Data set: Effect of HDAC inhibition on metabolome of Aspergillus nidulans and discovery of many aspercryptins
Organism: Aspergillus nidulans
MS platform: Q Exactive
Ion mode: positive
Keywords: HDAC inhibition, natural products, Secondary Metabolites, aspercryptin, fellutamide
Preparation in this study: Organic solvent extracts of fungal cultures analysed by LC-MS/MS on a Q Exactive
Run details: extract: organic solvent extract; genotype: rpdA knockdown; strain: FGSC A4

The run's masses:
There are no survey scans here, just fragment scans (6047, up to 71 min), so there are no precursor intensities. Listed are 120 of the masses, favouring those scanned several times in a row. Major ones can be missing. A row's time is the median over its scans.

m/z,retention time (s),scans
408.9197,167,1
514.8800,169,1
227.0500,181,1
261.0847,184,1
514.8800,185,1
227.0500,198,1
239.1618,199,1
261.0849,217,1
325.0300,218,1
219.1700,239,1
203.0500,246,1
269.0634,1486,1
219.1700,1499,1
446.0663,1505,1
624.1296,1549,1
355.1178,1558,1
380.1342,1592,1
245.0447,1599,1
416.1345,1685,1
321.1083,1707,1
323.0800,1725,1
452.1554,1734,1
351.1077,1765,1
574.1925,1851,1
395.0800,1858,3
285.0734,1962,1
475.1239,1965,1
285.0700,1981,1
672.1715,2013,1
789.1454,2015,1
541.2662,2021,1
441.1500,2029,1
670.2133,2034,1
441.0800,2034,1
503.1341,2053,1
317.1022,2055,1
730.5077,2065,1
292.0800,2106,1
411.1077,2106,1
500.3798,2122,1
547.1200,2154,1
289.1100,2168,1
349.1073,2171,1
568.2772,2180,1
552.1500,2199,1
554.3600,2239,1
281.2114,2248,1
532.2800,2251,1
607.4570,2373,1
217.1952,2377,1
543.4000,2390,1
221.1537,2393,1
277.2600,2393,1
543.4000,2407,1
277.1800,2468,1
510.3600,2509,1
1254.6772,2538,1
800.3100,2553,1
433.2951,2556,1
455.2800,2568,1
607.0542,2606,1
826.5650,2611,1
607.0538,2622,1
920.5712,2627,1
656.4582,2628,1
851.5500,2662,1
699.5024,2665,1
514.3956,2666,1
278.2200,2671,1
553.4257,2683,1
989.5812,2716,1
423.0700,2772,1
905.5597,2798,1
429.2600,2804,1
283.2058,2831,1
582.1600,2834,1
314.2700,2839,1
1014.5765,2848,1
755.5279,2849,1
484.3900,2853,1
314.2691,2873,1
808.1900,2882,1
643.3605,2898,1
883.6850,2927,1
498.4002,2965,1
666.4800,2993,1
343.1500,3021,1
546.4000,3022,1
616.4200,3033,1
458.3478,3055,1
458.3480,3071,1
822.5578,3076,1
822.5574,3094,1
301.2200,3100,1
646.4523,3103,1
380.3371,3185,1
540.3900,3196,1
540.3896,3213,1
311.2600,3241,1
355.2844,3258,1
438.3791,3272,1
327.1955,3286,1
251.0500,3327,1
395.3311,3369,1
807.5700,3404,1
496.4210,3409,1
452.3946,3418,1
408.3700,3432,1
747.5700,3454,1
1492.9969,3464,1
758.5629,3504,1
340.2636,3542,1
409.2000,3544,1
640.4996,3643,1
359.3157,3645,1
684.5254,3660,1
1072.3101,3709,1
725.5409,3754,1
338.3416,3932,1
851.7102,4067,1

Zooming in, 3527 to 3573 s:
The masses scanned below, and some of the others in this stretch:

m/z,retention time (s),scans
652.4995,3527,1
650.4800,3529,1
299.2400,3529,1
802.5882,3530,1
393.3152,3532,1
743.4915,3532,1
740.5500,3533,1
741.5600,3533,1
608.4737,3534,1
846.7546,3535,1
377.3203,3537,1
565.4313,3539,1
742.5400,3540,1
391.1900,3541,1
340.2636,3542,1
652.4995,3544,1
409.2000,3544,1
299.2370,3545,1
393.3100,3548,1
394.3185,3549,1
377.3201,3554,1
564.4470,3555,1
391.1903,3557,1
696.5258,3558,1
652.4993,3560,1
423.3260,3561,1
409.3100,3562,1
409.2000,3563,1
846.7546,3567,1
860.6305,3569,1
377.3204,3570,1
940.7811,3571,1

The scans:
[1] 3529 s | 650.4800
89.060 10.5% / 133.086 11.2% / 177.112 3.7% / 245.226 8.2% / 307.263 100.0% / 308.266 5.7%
Low-mass fragments fit 133.086 C6H13O3+, 89.060 C4H9O2+.

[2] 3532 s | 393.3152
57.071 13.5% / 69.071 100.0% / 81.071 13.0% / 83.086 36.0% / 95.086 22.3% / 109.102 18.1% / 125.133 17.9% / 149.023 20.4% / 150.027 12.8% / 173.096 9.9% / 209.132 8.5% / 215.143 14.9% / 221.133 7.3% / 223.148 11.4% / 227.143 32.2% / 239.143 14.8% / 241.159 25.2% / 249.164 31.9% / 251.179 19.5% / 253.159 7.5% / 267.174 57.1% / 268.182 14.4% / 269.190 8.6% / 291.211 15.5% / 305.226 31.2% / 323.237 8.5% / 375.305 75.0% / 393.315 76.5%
Assigned ions: 375.305 C28H39+, 267.174 C19H23O+, 249.164 C19H21+, 227.143 C16H19O+, 83.086 C6H11+, 69.071 C5H9+. Composition C28H41O+; not identified further.

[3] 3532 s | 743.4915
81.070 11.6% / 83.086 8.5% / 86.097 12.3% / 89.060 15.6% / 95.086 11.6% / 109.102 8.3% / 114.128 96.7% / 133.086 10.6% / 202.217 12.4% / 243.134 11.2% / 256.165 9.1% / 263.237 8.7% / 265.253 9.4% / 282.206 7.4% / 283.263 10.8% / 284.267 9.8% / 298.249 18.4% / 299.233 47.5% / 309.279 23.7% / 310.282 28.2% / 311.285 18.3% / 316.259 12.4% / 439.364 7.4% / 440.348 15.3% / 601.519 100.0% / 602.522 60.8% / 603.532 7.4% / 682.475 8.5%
Fragment formulas: 243.134 C11H19N2O4+, 202.217 C12H28NO+, 114.128 C7H16N+, 95.086 C7H11+, 86.097 C5H12N+, 81.070 C6H9+. Best ion formula, uncertain: C36H67N6O10+.

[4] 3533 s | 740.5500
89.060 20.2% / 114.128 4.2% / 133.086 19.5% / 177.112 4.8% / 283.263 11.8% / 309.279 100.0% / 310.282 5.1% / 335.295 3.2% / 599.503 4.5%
Peaks explained: 309.279 C20H37O2+, 133.086 C6H13O3+, 89.060 C4H9O2+. Ion C38H78NO12+, likely [M+NH4]+ of C38H74O12; structure open.
Possible structures for C38H74O12 [M+NH4]+ (probability): CCCCCCCCC=CCCCCCCCC(=O)OCCOCCOCCOCCOCCOCCOCCOCCOCCOCCO (in silico): 0.16; none of these: 0.84

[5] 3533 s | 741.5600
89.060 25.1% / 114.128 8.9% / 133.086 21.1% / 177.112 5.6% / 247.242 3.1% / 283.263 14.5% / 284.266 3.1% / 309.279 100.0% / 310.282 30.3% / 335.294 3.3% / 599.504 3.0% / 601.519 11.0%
Low-mass fragments fit 133.086 C6H13O3+, 114.128 C7H16N+, 89.060 C4H9O2+.

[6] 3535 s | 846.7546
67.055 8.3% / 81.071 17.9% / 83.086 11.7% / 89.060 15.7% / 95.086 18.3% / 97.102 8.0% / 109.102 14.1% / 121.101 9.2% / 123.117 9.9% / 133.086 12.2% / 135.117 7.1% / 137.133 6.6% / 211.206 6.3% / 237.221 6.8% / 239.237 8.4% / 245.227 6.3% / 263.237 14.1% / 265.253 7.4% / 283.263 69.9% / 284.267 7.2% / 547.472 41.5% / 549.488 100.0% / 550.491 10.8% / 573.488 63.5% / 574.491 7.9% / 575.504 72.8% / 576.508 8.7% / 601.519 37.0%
Fragment formulas: 575.504 C37H67O4+, 549.488 C35H65O4+. Level 3: TG 50:3 | C53H96O6 | [M+NH4]+. Sum composition; the individual chains are not resolved.

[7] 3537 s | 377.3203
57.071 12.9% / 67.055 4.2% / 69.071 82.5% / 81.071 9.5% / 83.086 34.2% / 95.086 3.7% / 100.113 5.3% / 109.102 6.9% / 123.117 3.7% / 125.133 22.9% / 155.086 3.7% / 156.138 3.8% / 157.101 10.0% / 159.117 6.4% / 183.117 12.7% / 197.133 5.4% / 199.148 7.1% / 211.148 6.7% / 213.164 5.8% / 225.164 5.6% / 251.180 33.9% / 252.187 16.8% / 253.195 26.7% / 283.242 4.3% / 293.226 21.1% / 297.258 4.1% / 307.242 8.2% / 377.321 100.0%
Fragment formulas: 251.180 C19H23+, 83.086 C6H11+, 69.071 C5H9+. Composition C28H41+; not identified further.

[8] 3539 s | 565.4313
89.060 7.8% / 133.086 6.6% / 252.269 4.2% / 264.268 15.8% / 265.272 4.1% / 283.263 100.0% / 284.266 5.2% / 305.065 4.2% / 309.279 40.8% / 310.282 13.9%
Assigned product ions: 133.086 C6H13O3+, 89.060 C4H9O2+. Ion C30H61O9+, likely [M+H]+ of C30H60O9; structure open.

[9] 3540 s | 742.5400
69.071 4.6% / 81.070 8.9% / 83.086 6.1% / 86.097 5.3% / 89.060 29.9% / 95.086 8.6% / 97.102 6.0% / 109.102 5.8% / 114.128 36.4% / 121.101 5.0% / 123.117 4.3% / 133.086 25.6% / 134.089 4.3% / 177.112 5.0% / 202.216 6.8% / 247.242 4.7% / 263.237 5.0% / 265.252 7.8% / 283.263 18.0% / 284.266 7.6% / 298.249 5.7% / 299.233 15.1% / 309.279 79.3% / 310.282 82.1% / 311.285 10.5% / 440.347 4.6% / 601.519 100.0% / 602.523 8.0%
Assigned ions: 114.128 C7H16N+, 95.086 C7H11+, 81.070 C6H9+. Lipid: PE 36:3 (C41H76NO8P, [M+H]+).

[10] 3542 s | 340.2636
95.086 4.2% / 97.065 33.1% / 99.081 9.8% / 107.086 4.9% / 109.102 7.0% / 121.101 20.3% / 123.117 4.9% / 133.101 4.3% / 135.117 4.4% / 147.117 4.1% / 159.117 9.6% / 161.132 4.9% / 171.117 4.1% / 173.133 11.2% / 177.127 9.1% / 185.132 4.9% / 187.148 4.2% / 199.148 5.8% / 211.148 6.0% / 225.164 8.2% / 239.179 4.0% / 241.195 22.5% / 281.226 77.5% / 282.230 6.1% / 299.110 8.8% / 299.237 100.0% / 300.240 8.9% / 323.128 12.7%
Assigned product ions: 241.195 C18H25+, 173.133 C13H17+, 159.117 C12H15+, 121.101 C9H13+, 99.081 C6H11O+, 97.065 C6H9O+. Best ion formula, uncertain: C23H34NO+.

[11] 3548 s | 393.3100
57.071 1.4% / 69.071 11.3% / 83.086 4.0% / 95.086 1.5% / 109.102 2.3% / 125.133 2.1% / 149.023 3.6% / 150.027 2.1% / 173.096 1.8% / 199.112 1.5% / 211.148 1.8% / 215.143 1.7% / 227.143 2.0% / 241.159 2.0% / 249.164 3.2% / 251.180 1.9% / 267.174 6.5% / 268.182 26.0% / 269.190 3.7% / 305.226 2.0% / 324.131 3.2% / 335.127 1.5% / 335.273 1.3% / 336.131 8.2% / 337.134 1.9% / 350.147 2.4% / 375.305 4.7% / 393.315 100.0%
Low-mass fragments fit 149.023 C8H5O3+, 125.133 C9H17+, 109.102 C8H13+, 83.086 C6H11+, 69.071 C5H9+.

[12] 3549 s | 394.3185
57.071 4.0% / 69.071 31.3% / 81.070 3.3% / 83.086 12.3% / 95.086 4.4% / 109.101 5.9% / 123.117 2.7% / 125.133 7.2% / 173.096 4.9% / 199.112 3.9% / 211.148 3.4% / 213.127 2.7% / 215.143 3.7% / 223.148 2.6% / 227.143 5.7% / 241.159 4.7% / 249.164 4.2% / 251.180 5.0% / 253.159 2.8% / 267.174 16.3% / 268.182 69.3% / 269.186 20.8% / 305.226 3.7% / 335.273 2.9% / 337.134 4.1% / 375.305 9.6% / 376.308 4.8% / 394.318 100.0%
Best ion formula, uncertain: C28H41O+. What was isolated is the M+1 isotope of that ion.

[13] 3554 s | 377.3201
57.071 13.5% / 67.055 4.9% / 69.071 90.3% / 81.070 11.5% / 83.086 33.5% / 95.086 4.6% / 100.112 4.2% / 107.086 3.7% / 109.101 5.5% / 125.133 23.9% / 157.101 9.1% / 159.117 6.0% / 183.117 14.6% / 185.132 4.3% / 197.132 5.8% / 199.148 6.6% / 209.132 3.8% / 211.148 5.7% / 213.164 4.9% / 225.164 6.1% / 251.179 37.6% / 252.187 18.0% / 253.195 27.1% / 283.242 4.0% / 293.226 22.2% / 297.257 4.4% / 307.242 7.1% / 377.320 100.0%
Assigned product ions: 253.195 C19H25+, 251.179 C19H23+, 183.117 C14H15+, 125.133 C9H17+, 83.086 C6H11+, 69.071 C5H9+. Ion C28H41+, likely [M+H-2H2O]+ of C28H44O2; structure open.
Possible structures for C28H44O2 [M+H-2H2O]+ (probability): 5,6-Epoxyergosterol, CC(C)C(C)C=CC(C)C1CCC2C3=CC4OC45CC(O)CCC5(C)C3CCC21C: 0.15; CC(C)C(C)C=CC(C)C1CCC2C3=CCC4(O)CC(O)CCC4(C)C3=CCC21C (in silico): 0.04; CC(C)C(C)C=CC(C)C1CCC2C3=CC(O)C4=CC(O)CCC4(C)C3CCC21C (in silico): 0.04; none of these: 0.77

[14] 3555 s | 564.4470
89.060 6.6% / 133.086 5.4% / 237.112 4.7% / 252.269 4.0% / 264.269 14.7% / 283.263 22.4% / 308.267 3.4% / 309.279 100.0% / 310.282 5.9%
Assigned product ions: 283.263 C18H35O2+, 264.269 C18H34N+. Composition C30H62NO8+; not identified further.

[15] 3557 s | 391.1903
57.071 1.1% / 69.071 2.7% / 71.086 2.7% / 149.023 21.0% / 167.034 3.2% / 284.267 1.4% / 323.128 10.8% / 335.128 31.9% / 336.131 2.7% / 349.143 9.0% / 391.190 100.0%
Assigned product ions: 349.143 C22H21O4+, 335.128 C21H19O4+, 323.128 C20H19O4+, 167.034 C8H7O4+, 149.023 C8H5O3+, 71.086 C5H11+. Best ion formula, uncertain: C25H27O4+.

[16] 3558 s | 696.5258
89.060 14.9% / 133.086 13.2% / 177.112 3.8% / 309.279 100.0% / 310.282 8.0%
Composition C36H74NO11+; not identified further.

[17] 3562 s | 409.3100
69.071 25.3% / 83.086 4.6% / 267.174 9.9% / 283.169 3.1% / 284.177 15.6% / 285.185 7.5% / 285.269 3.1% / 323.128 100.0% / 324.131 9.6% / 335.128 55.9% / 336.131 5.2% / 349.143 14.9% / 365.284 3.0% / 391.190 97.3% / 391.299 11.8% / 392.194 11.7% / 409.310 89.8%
Neutral losses: H2O to 391.299. Low-mass fragments fit 69.071 C5H9+.

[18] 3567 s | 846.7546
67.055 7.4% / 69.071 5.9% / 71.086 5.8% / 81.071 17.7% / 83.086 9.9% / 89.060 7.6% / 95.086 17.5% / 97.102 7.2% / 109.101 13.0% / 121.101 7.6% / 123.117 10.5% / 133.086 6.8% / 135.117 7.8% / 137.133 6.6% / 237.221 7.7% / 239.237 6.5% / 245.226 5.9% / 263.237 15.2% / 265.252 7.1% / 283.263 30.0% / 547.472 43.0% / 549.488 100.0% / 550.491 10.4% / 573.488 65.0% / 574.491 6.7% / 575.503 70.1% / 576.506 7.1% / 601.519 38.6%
Fragment formulas: 601.519 C39H69O4+, 573.488 C37H65O4+, 549.488 C35H65O4+, 547.472 C35H63O4+, 95.086 C7H11+, 81.071 C6H9+. triacylglycerol; TG 50:3; C53H96O6; [M+NH4]+.

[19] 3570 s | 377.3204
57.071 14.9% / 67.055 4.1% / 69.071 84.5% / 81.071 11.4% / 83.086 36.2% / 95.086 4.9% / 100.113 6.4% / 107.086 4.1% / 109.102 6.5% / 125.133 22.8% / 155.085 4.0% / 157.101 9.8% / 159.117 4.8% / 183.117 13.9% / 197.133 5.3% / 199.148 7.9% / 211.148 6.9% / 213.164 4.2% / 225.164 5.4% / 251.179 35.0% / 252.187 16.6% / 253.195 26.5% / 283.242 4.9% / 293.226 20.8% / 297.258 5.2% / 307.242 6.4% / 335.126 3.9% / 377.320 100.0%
Fragment formulas: 83.086 C6H11+, 69.071 C5H9+. Composition C28H41+; not identified further.

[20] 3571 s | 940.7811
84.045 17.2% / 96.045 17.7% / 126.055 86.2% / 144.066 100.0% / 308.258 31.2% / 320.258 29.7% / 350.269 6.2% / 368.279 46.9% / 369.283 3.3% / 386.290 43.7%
Low-mass fragments fit 144.066 C6H10NO3+, 126.055 C6H8NO2+, 96.045 C5H6NO+, 84.045 C4H6NO+.

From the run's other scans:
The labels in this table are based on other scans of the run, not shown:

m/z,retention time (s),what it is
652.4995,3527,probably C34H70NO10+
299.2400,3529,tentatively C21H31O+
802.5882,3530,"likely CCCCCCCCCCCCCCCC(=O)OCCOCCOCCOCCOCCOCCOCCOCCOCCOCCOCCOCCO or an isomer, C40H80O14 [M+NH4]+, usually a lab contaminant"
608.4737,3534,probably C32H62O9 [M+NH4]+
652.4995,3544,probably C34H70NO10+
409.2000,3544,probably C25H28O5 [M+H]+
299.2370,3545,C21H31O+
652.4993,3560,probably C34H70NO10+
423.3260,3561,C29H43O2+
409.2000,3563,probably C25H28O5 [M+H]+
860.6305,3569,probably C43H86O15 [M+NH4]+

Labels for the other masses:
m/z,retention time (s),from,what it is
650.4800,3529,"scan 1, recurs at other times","unlabelled (perhaps background, or a peak's tail)"
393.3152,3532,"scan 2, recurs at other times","C28H41O+ (perhaps background, or a peak's tail)"
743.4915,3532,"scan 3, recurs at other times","tentatively C36H67N6O10+ (perhaps background, or a peak's tail)"
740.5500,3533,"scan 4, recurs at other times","probably C38H74O12 [M+NH4]+ (perhaps background, or a peak's tail)"
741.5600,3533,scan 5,unlabelled
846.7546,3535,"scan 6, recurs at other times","TG 50:3, C53H96O6 [M+NH4]+ (perhaps background, or a peak's tail)"
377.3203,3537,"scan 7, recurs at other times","C28H41+ (perhaps background, or a peak's tail)"
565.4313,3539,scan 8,probably C30H60O9 [M+H]+
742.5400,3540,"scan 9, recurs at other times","PE 36:3, C41H76NO8P [M+H]+ (perhaps background, or a peak's tail)"
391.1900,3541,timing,probably [M+H-H2O]+ of the molecule that gives 409.2000 (C25H28O5)
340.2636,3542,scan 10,tentatively C23H34NO+
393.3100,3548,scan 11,unlabelled
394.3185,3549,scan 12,perhaps an isotope peak of C28H41O+
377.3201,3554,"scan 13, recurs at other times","probably C28H44O2 [M+H-2H2O]+ (perhaps background, or a peak's tail)"
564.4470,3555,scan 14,probably C30H62NO8+
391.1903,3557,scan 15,tentatively C25H27O4+
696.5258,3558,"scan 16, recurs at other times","probably C36H74NO11+ (perhaps background, or a peak's tail)"
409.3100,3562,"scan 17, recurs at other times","unlabelled (perhaps background, or a peak's tail)"
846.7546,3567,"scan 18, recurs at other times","TG 50:3, C53H96O6 [M+NH4]+ (perhaps background, or a peak's tail)"
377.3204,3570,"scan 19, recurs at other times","C28H41+ (perhaps background, or a peak's tail)"
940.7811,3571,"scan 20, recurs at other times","unlabelled (perhaps background, or a peak's tail)"

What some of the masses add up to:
- At 3544 s, 2 masses probably come from one molecule, C25H28O5: 409.2000 [M+H]+ and 391.1900 [M+H-H2O]+.